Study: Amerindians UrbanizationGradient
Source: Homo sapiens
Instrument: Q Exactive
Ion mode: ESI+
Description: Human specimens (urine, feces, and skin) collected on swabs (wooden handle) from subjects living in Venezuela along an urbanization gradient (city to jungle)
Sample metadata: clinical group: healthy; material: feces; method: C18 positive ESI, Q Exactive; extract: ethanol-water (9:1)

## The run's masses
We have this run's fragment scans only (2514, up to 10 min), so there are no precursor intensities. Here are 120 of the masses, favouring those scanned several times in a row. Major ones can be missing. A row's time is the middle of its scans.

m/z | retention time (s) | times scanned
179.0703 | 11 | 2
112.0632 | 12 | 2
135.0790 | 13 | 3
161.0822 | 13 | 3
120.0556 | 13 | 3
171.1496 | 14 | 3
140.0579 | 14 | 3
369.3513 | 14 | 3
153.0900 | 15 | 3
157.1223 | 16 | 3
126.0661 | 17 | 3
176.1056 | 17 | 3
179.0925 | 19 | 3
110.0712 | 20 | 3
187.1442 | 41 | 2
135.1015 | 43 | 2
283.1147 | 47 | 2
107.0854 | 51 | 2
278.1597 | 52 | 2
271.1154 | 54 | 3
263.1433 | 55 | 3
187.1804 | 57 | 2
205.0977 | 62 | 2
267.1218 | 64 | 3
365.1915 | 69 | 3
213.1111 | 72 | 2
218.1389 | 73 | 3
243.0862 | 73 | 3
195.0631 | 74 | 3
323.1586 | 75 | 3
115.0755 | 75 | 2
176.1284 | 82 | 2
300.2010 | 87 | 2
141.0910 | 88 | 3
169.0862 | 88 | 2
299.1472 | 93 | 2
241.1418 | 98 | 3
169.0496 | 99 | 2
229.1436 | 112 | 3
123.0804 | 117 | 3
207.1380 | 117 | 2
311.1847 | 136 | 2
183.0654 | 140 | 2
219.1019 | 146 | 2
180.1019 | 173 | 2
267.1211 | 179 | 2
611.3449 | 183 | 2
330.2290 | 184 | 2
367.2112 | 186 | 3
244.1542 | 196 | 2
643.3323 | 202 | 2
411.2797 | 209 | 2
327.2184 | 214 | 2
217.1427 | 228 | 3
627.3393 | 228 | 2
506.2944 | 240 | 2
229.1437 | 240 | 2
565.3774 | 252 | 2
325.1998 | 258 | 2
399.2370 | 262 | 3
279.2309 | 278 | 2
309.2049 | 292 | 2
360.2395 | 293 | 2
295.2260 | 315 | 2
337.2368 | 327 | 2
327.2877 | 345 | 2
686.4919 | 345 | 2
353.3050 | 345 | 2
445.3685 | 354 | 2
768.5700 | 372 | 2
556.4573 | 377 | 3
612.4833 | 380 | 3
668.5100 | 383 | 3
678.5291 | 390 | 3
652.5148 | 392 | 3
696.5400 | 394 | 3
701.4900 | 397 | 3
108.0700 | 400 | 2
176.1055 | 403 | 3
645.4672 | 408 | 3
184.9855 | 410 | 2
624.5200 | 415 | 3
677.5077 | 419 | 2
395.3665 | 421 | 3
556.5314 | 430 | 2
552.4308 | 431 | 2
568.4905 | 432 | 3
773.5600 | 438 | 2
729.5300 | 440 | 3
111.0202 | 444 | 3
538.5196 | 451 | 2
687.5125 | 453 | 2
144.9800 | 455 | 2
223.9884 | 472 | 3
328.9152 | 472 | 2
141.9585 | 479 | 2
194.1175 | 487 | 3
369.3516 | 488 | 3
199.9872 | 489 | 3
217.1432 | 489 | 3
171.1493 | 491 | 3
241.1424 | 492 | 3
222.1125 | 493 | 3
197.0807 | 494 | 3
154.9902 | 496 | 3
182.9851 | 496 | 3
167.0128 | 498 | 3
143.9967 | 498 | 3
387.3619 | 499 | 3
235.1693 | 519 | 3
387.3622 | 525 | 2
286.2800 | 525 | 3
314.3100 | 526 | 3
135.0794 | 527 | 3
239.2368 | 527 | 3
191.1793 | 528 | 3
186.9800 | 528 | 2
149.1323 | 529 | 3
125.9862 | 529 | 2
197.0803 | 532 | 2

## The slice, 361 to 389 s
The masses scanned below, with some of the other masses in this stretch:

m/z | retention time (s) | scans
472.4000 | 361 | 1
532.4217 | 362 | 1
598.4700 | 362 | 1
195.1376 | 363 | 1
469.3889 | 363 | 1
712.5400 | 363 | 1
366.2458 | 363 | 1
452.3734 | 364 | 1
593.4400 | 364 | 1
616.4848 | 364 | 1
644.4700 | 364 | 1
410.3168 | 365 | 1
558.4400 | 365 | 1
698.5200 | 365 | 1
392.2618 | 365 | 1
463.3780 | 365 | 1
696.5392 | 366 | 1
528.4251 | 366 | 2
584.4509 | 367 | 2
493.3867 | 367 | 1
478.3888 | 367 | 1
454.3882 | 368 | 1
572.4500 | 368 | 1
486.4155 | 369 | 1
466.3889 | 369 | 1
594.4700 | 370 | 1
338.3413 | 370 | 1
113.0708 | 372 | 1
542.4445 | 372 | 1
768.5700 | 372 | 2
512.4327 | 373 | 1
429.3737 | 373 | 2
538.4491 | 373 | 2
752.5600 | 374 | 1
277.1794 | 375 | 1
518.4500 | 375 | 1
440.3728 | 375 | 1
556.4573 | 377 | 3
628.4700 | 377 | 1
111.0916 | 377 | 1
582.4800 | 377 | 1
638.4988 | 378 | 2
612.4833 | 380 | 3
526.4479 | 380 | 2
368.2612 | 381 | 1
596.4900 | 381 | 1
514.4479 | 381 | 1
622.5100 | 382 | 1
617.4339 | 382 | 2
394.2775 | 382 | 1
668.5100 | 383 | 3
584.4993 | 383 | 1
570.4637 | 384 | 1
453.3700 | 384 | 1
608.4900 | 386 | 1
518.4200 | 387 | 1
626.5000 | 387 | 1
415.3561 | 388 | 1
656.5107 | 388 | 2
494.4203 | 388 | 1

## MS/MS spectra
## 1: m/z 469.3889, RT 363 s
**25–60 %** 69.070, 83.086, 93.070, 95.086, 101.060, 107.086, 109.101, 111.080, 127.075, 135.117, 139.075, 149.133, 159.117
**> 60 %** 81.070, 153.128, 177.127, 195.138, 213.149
Tentative composition C28H53O5+. Another ion of the same compound would help confirm this. (p = 0.73).
Assigned peaks:
- 213.149: C12H21O3+
- 195.138: C12H19O2+
- 177.127: C12H17O+
- 159.117: C12H15+
- 153.128: C10H17O+
- 149.133: C11H17+
- 139.075: C8H11O2+
- 135.117: C10H15+
- 127.075: C7H11O2+
- 111.080: C7H11O+
- 109.101: C8H13+
- 107.086: C8H11+
- 101.060: C5H9O2+
- 95.086: C7H11+
- 93.070: C7H9+
- 83.086: C6H11+
- 81.070: C6H9+
- 69.070: C5H9+

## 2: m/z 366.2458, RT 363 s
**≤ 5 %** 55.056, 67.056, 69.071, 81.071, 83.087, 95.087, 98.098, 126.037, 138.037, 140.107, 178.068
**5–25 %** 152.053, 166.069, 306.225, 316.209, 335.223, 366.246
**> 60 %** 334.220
Losses from the precursor: CH4O to 334.220. Candidate ion formulas, none certain: C21H36NO2S+, score 0.60. The first would be C21H35NO2S as [M+H]+. If C21H36NO2S+: fragments: 334.220 C20H32NOS+, 316.209 C20H30NS+, 306.225 C19H32NS+, 166.069 C9H12NS+, 152.053 C8H10NS+, 140.107 C8H14NO+. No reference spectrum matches.

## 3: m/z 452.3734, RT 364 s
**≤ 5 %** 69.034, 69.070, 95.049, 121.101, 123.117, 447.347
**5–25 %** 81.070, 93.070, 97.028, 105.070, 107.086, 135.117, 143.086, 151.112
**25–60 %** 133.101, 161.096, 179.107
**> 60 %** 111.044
Tentative composition C27H50NO4+. (p = 0.59).
Assigned peaks:
- 179.107: C11H15O2+
- 161.096: C11H13O+
- 151.112: C10H15O+
- 143.086: C11H11+
- 135.117: C10H15+
- 111.044: C6H7O2+
- 107.086: C8H11+
- 105.070: C8H9+
- 97.028: C5H5O2+
- 93.070: C7H9+
- 81.070: C6H9+
- 69.034: C4H5O+

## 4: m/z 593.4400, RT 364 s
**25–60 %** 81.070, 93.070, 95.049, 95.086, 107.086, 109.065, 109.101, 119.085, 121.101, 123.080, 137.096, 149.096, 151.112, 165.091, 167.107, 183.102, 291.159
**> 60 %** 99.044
Tentative composition C35H61O7+. (p = 0.51).
Assigned peaks:
- 291.159: C17H23O4+
- 183.102: C10H15O3+
- 167.107: C10H15O2+
- 165.091: C10H13O2+
- 151.112: C10H15O+
- 149.096: C10H13O+
- 137.096: C9H13O+
- 119.085: C9H11+
- 109.101: C8H13+
- 109.065: C7H9O+
- 107.086: C8H11+
- 99.044: C5H7O2+
- 95.086: C7H11+
- 95.049: C6H7O+
- 93.070: C7H9+
- 81.070: C6H9+

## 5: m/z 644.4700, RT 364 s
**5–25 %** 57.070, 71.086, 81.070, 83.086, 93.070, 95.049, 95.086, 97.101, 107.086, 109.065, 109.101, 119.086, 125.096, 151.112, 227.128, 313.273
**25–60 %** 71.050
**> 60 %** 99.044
Ion C35H66NO9+, likely [M+NH4]+ of C35H62O9; structure open. (p = 0.99).
Assigned peaks:
- 313.273: C19H37O3+
- 227.128: C12H19O4+
- 151.112: C10H15O+
- 119.086: C9H11+
- 109.101: C8H13+
- 109.065: C7H9O+
- 107.086: C8H11+
- 99.044: C5H7O2+
- 97.101: C7H13+
- 95.086: C7H11+
- 95.049: C6H7O+
- 93.070: C7H9+
- 83.086: C6H11+
- 81.070: C6H9+
- 71.086: C5H11+
- 71.050: C4H7O+
- 57.070: C4H9+

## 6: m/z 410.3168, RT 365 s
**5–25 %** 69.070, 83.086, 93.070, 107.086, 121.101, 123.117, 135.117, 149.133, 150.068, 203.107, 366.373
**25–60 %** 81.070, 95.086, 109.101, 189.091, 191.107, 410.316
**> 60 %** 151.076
The ion is best explained as C28H42O2+.
Assigned peaks:
- 410.316: precursor
- 203.107: C13H15O2+
- 191.107: C12H15O2+
- 189.091: C12H13O2+
- 151.076: C9H11O2+
- 150.068: C9H10O2+•
- 149.133: C11H17+
- 135.117: C10H15+
- 123.117: C9H15+
- 109.101: C8H13+
- 107.086: C8H11+
- 95.086: C7H11+
- 93.070: C7H9+
- 83.086: C6H11+
- 81.070: C6H9+
- 69.070: C5H9+

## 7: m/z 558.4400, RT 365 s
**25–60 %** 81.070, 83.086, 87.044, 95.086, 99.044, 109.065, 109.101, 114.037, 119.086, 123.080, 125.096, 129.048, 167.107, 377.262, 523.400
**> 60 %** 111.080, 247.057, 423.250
Small ions: 119.086 C9H11+, 111.080 C7H11O+, 109.101 C8H13+, 109.065 C7H9O+, 99.044 C5H7O2+, 95.086 C7H11+, 87.044 C4H7O2+, 83.086 C6H11+, 81.070 C6H9+. No formula scored well. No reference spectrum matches.

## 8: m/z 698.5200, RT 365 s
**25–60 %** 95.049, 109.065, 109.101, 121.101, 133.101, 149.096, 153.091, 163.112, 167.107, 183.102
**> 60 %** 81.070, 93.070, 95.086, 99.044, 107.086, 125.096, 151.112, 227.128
Ion C39H72NO9+, likely [M+NH4]+ of C39H68O9; structure open. (p = 0.93).
Assigned peaks:
- 227.128: C12H19O4+
- 183.102: C10H15O3+
- 167.107: C10H15O2+
- 163.112: C11H15O+
- 153.091: C9H13O2+
- 151.112: C10H15O+
- 149.096: C10H13O+
- 109.101: C8H13+
- 109.065: C7H9O+
- 107.086: C8H11+
- 99.044: C5H7O2+
- 95.086: C7H11+
- 95.049: C6H7O+
- 93.070: C7H9+
- 81.070: C6H9+

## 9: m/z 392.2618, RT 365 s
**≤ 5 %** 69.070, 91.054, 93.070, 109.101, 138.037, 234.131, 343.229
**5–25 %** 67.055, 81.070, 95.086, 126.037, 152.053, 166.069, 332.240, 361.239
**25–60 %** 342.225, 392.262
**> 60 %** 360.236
Tentative composition C23H38NO2S+. (p = 0.51).
Assigned peaks:
- 392.262: precursor
- 360.236: C22H34NOS+ (CH4O lost)
- 342.225: C22H32NS+
- 332.240: C21H34NS+ (C2H4O2 lost)
- 166.069: C9H12NS+
- 152.053: C8H10NS+
- 126.037: C6H8NS+
- 95.086: C7H11+
- 81.070: C6H9+
- 69.070: C5H9+
- 67.055: C5H7+

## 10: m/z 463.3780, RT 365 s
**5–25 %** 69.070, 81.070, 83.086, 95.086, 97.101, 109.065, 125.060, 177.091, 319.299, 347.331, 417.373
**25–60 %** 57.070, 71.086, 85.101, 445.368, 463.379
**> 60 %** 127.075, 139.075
Ion formula C29H51O4+; adduct and structure open. (p = 0.98).
Assigned peaks:
- 463.379: precursor
- 445.368: C29H49O3+ (H2O lost)
- 417.373: C28H49O2+ (CH2O2 lost)
- 347.331: C24H43O+
- 319.299: C22H39O+
- 177.091: C11H13O2+
- 139.075: C8H11O2+
- 127.075: C7H11O2+
- 125.060: C7H9O2+
- 109.065: C7H9O+
- 97.101: C7H13+
- 95.086: C7H11+
- 85.101: C6H13+
- 83.086: C6H11+
- 81.070: C6H9+
- 71.086: C5H11+
- 69.070: C5H9+
- 57.070: C4H9+

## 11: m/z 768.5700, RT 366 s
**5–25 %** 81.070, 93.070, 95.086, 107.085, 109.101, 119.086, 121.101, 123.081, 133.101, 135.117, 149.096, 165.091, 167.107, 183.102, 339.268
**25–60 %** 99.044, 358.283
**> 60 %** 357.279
Small ions: 149.096 C10H13O+, 135.117 C10H15+, 119.086 C9H11+, 109.101 C8H13+, 107.085 C8H11+, 99.044 C5H7O2+, 95.086 C7H11+, 93.070 C7H9+, 81.070 C6H9+. No formula scored well. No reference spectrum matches.

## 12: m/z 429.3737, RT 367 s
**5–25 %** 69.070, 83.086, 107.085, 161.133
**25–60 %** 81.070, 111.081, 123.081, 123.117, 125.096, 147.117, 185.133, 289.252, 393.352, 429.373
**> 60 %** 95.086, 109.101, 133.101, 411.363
Ion C29H49O2+, likely [M+H]+ of C29H48O2; structure open. (p = 0.90).
Assigned peaks:
- 429.373: precursor
- 411.363: C29H47O+ (H2O lost)
- 393.352: C29H45+ (2 H2O lost)
- 289.252: C20H33O+
- 185.133: C14H17+
- 161.133: C12H17+
- 147.117: C11H15+
- 123.117: C9H15+
- 111.081: C7H11O+
- 109.101: C8H13+
- 107.085: C8H11+
- 95.086: C7H11+
- 83.086: C6H11+
- 81.070: C6H9+
- 69.070: C5H9+

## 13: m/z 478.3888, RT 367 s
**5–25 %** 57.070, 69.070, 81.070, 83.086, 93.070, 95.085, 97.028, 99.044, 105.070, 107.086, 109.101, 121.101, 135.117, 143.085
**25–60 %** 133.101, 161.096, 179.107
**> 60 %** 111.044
Ion formula C29H52NO4+; adduct and structure open. (p = 0.99).
Assigned peaks:
- 179.107: C11H15O2+
- 161.096: C11H13O+
- 143.085: C11H11+
- 135.117: C10H15+
- 111.044: C6H7O2+
- 109.101: C8H13+
- 107.086: C8H11+
- 105.070: C8H9+
- 99.044: C5H7O2+
- 97.028: C5H5O2+
- 95.085: C7H11+
- 93.070: C7H9+
- 83.086: C6H11+
- 81.070: C6H9+
- 69.070: C5H9+
- 57.070: C4H9+

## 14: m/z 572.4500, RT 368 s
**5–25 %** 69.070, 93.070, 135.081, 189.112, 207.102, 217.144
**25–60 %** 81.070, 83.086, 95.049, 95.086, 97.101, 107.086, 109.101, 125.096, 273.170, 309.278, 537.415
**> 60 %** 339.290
Ion C32H62NO7+, likely [M+NH4]+ of C32H58O7; structure open. (p = 0.96). Likely class: Glycerolipids.
Assigned peaks:
- 537.415: C32H57O6+ (H2O + NH3 lost)
- 339.290: C21H39O3+
- 309.278: C20H37O2+
- 273.170: C14H25O5+
- 217.144: C11H21O4+
- 207.102: C12H15O3+
- 189.112: C9H17O4+
- 135.081: C9H11O+
- 109.101: C8H13+
- 107.086: C8H11+
- 97.101: C7H13+
- 95.086: C7H11+
- 95.049: C6H7O+
- 93.070: C7H9+
- 83.086: C6H11+
- 81.070: C6H9+
- 69.070: C5H9+

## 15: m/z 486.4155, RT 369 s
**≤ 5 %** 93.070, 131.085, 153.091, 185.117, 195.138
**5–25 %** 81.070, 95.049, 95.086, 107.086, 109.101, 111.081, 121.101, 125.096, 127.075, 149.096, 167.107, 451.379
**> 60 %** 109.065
Tentative composition C28H56NO5+. (p = 0.59).
Assigned peaks:
- 451.379: C28H51O4+ (H2O + NH3 lost)
- 195.138: C12H19O2+
- 185.117: C10H17O3+
- 167.107: C10H15O2+
- 153.091: C9H13O2+
- 149.096: C10H13O+
- 127.075: C7H11O2+
- 111.081: C7H11O+
- 109.101: C8H13+
- 109.065: C7H9O+
- 107.086: C8H11+
- 95.086: C7H11+
- 95.049: C6H7O+
- 81.070: C6H9+

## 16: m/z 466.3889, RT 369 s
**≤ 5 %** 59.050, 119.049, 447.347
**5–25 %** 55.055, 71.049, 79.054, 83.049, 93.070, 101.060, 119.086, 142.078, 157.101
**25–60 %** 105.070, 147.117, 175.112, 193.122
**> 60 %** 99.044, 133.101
Ion formula C28H52NO4+; adduct and structure open. (p = 0.96).
Assigned peaks:
- 193.122: C12H17O2+
- 175.112: C12H15O+
- 157.101: C12H13+
- 147.117: C11H15+
- 119.086: C9H11+
- 119.049: C8H7O+
- 105.070: C8H9+
- 101.060: C5H9O2+
- 99.044: C5H7O2+
- 93.070: C7H9+
- 83.049: C5H7O+
- 79.054: C6H7+
- 71.049: C4H7O+
- 55.055: C4H7+

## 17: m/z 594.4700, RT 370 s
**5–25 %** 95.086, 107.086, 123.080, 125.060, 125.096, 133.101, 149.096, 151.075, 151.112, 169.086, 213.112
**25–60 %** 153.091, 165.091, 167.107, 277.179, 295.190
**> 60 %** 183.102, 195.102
Ion C35H64NO6+, likely [M+NH4]+ of C35H60O6; structure open. (p = 0.94).
Assigned peaks:
- 295.190: C17H27O4+
- 277.179: C17H25O3+
- 213.112: C11H17O4+
- 195.102: C11H15O3+
- 183.102: C10H15O3+
- 169.086: C9H13O3+
- 167.107: C10H15O2+
- 165.091: C10H13O2+
- 153.091: C9H13O2+
- 151.112: C10H15O+
- 151.075: C9H11O2+
- 149.096: C10H13O+
- 125.060: C7H9O2+
- 107.086: C8H11+
- 95.086: C7H11+

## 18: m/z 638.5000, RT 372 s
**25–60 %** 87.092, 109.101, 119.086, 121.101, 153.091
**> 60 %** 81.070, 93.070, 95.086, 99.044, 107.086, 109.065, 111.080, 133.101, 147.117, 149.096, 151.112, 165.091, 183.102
Tentative composition C37H68NO7+. Another ion of the same compound would help confirm this. (p = 0.73).
Assigned peaks:
- 183.102: C10H15O3+
- 165.091: C10H13O2+
- 153.091: C9H13O2+
- 151.112: C10H15O+
- 149.096: C10H13O+
- 147.117: C11H15+
- 119.086: C9H11+
- 111.080: C7H11O+
- 109.101: C8H13+
- 109.065: C7H9O+
- 107.086: C8H11+
- 99.044: C5H7O2+
- 95.086: C7H11+
- 93.070: C7H9+
- 81.070: C6H9+

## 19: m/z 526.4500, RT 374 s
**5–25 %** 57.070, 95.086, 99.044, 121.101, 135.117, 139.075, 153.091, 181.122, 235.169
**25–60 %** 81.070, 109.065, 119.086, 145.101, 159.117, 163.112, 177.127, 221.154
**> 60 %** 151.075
Small ions: 159.117 C12H15+, 145.101 C11H13+, 135.117 C10H15+, 119.086 C9H11+, 109.065 C7H9O+, 99.044 C5H7O2+, 95.086 C7H11+, 81.070 C6H9+, 57.070 C4H9+. No formula scored well. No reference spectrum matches.

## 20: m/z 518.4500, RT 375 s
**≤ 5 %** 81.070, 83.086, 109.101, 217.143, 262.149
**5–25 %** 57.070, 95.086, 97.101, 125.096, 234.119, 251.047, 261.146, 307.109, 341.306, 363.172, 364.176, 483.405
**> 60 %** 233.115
Small ions: 97.101 C7H13+, 95.086 C7H11+, 57.070 C4H9+. No formula scored well. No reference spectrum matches.

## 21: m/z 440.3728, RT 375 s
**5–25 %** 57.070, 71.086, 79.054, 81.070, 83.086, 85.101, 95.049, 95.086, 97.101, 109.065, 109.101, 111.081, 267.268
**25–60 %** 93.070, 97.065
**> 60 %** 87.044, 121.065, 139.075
Formula only (level 4): ion C26H50NO4+; adduct uncertain.
Assigned peaks:
- 267.268: C18H35O+
- 139.075: C8H11O2+
- 121.065: C8H9O+
- 111.081: C7H11O+
- 109.101: C8H13+
- 109.065: C7H9O+
- 97.101: C7H13+
- 97.065: C6H9O+
- 95.086: C7H11+
- 95.049: C6H7O+
- 93.070: C7H9+
- 87.044: C4H7O2+
- 85.101: C6H13+
- 83.086: C6H11+
- 81.070: C6H9+
- 79.054: C6H7+
- 71.086: C5H11+
- 57.070: C4H9+

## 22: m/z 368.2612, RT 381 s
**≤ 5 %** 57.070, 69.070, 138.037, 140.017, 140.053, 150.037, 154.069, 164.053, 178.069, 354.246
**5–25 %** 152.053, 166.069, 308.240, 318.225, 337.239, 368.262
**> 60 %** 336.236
Ion C21H38NO2S+, likely [M+H]+ of C21H37NO2S; structure open. (p = 0.96). Likely class: Azoles.
Structure candidates for C21H37NO2S [M+H]+, most likely first:
- CCCCCCCCCCCCCCCc1sc(C)nc1C(=O)OC (in silico) (15%)
- CCCCCCCCCCCCCCCCc1scnc1C(=O)OC (in silico) (6%)
- methyl 2-amino-5-pentadecylthiophene-3-carboxylate, CCCCCCCCCCCCCCCc1cc(C(=O)OC)c(N)s1 (4%)
- other (75%)
Assigned peaks:
- 368.262: precursor
- 336.236: C20H34NOS+ (CH4O lost)
- 318.225: C20H32NS+
- 308.240: C19H34NS+ (C2H4O2 lost)
- 166.069: C9H12NS+
- 164.053: C9H10NS+
- 152.053: C8H10NS+

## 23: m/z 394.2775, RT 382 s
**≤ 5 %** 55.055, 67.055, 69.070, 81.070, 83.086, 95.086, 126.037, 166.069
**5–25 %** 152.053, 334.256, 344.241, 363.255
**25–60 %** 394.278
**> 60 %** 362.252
Losses from the precursor: CH4O to 362.252. Candidate ion formulas, none certain: C23H40NO2S+, score 0.89. The first would be C23H39NO2S as [M+H]+. If C23H40NO2S+: assigned ions: 362.252 C22H36NOS+, 344.241 C22H34NS+, 334.256 C21H36NS+, 166.069 C9H12NS+, 152.053 C8H10NS+, 69.070 C5H9+. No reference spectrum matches.

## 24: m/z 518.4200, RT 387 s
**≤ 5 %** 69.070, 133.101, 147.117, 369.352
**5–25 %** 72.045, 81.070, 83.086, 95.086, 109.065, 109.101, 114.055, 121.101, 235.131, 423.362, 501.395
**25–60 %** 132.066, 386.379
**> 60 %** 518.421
Ion formula C32H56NO4+; adduct and structure open. (p = 0.93). Likely class: Steroids and steroid derivatives.
Assigned peaks:
- 518.421: precursor
- 501.395: C32H53O4+ (NH3 lost)
- 423.362: C30H47O+
- 386.379: C27H48N+
- 369.352: C27H45+
- 147.117: C11H15+
- 132.066: C5H10NO3+
- 114.055: C5H8NO2+
- 109.101: C8H13+
- 109.065: C7H9O+
- 95.086: C7H11+
- 83.086: C6H11+
- 81.070: C6H9+
- 72.045: C3H6NO+
- 69.070: C5H9+

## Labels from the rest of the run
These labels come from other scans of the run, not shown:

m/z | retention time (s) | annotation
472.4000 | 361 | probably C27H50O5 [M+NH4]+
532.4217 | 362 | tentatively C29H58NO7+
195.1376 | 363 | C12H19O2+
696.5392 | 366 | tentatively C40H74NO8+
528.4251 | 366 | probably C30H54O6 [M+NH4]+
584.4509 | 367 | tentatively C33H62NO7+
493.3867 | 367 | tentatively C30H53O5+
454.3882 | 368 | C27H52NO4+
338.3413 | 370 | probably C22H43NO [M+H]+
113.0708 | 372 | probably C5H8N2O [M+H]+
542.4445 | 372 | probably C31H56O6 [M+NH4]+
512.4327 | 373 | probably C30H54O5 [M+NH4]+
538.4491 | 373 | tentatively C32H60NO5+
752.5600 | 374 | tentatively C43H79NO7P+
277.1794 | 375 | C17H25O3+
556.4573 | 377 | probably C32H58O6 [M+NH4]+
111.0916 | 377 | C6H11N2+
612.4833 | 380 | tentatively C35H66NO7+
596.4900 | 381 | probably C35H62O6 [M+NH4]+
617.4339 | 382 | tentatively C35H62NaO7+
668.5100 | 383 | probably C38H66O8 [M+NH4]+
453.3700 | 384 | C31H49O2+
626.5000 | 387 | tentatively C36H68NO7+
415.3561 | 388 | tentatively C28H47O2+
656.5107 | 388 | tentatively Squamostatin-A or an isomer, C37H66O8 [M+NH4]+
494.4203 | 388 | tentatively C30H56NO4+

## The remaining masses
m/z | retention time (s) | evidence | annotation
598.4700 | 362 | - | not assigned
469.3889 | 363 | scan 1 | tentatively C28H53O5+
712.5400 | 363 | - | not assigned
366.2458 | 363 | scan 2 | not assigned
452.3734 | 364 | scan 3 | tentatively C27H50NO4+
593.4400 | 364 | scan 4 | tentatively C35H61O7+
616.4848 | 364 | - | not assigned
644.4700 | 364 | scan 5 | probably C35H62O9 [M+NH4]+
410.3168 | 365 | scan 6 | C28H42O2+
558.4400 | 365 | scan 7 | not assigned
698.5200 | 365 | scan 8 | probably C39H68O9 [M+NH4]+
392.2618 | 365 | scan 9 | tentatively C23H38NO2S+
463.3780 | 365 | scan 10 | C29H51O4+
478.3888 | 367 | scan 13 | C29H52NO4+
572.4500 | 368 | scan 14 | probably C32H58O7 [M+NH4]+
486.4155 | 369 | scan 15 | tentatively C28H56NO5+
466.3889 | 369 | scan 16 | C28H52NO4+
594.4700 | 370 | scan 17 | probably C35H60O6 [M+NH4]+
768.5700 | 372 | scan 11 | not assigned
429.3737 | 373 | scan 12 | probably C29H48O2 [M+H]+
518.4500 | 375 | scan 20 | not assigned
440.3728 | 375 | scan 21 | C26H50NO4+
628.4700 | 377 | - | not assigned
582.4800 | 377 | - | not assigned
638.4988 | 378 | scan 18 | tentatively C37H68NO7+
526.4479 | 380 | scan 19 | not assigned
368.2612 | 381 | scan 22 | probably C21H37NO2S [M+H]+
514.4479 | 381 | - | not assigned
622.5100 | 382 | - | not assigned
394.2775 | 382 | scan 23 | not assigned
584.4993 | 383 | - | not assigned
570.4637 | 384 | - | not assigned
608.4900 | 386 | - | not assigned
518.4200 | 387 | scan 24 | C32H56NO4+